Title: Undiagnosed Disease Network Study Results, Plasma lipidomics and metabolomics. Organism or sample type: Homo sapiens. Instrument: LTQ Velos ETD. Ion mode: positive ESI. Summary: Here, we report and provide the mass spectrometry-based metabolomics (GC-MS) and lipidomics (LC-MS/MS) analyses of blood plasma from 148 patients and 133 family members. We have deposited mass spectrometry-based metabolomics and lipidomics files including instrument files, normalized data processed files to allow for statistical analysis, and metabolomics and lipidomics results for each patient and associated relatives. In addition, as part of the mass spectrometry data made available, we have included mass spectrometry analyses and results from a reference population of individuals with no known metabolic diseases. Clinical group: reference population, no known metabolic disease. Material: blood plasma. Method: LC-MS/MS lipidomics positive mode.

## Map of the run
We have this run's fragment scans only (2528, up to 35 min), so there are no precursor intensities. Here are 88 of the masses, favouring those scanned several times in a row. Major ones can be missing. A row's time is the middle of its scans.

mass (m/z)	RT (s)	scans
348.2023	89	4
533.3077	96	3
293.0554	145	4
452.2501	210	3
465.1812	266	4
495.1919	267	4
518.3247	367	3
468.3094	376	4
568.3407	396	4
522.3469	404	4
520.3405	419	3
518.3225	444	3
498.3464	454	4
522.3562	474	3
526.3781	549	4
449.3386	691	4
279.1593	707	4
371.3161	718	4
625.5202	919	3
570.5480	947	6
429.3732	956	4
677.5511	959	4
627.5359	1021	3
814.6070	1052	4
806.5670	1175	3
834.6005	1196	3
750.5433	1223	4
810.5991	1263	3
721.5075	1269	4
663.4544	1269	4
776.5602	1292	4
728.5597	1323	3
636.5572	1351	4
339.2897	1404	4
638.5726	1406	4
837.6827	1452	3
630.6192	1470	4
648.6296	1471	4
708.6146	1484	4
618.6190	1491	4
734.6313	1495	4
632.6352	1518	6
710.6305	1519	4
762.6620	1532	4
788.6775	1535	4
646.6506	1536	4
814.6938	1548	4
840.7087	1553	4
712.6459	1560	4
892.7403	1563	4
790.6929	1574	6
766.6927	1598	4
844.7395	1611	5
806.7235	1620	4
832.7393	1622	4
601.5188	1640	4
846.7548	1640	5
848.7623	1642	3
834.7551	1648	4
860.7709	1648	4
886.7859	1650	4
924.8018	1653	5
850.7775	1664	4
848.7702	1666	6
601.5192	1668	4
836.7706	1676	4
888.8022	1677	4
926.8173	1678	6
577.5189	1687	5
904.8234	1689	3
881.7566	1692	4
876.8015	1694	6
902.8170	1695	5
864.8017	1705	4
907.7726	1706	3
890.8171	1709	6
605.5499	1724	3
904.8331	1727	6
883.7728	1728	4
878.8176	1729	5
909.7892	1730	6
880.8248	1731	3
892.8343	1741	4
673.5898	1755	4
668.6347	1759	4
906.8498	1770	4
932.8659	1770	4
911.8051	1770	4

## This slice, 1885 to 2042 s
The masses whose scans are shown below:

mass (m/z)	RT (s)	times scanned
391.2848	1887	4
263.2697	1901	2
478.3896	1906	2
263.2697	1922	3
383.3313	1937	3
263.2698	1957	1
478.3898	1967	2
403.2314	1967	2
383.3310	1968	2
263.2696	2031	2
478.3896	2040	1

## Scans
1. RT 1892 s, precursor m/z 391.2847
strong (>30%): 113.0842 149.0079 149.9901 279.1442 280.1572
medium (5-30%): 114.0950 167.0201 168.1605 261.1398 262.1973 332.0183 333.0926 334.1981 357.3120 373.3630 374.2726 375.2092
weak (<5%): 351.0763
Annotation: Best ion formula, uncertain: C24H39O4+. This scan alone may not settle the call. Some main peaks are unassigned, so the spectrum may be mixed.

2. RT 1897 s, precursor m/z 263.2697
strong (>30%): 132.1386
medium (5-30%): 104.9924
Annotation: Best ion formula, uncertain: C14H35N2O2+.
Assigned peaks:
- 132.1386 C7H18NO+

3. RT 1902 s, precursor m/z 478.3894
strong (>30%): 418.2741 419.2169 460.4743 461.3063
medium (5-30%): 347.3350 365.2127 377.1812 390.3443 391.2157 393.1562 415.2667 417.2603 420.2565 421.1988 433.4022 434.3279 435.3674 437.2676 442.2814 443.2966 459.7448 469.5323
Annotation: Best ion formula, uncertain: C29H52NO4+. This scan alone may not settle the call.

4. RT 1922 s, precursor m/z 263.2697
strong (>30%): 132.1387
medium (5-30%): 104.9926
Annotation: Best ion formula, uncertain: C14H35N2O2+.
Assigned peaks:
- 132.1387 C7H18NO+

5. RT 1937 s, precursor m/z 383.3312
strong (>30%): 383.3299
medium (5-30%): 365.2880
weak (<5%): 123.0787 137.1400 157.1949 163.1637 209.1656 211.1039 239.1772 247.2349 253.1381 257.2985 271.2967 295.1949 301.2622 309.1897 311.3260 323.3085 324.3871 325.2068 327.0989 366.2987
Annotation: Best ion formula, uncertain: C27H43O+. This scan alone may not settle the call.

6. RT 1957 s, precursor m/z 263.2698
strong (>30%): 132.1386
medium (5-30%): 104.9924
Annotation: Best ion formula, uncertain: C14H35N2O2+.
Assigned peaks:
- 132.1386 C7H18NO+

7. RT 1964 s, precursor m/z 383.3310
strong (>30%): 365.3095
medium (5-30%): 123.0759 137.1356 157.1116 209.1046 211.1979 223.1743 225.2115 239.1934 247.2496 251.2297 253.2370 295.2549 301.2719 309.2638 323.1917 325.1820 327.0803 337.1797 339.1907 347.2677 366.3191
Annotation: Best ion formula, uncertain: C27H43O+. This scan alone may not settle the call.

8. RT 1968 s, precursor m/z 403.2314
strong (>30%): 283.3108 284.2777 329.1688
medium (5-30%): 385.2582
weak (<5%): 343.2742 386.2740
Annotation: Best ion formula, uncertain: C20H35O8+. This scan alone may not settle the call. Some main peaks are unassigned, so the spectrum may be mixed.

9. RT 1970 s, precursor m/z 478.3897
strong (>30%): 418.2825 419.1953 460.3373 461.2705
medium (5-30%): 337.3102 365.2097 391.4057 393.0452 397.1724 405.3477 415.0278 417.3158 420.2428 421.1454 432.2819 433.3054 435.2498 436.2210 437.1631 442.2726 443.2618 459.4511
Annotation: Best ion formula, uncertain: C29H52NO4+.

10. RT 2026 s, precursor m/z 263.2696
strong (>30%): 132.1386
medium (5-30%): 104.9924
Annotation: Best ion formula, uncertain: C14H35N2O2+.
Assigned peaks:
- 132.1386 C7H18NO+

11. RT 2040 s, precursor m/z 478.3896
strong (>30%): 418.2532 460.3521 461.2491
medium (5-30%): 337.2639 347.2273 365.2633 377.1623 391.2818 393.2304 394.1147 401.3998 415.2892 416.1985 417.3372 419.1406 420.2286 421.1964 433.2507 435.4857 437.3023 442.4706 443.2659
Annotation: Best ion formula, uncertain: C29H52NO4+. This scan alone may not settle the call.

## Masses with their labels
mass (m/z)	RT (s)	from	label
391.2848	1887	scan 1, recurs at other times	tentatively C24H39O4+ (the spectrum may be mixed) (perhaps background, or a peak's tail)
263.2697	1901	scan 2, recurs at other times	tentatively C14H35N2O2+ (perhaps background, or a peak's tail)
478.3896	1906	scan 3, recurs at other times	tentatively C29H52NO4+ (perhaps background, or a peak's tail)
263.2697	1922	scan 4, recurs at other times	tentatively C14H35N2O2+ (perhaps background, or a peak's tail)
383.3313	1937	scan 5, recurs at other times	tentatively C27H43O+ (perhaps background, or a peak's tail)
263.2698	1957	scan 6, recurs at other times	tentatively C14H35N2O2+ (perhaps background, or a peak's tail)
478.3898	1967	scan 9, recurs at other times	tentatively C29H52NO4+ (perhaps background, or a peak's tail)
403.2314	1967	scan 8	tentatively C20H35O8+ (the spectrum may be mixed)
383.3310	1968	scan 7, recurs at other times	tentatively C27H43O+ (perhaps background, or a peak's tail)
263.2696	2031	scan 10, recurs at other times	tentatively C14H35N2O2+ (perhaps background, or a peak's tail)
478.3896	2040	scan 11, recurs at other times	tentatively C29H52NO4+ (perhaps background, or a peak's tail)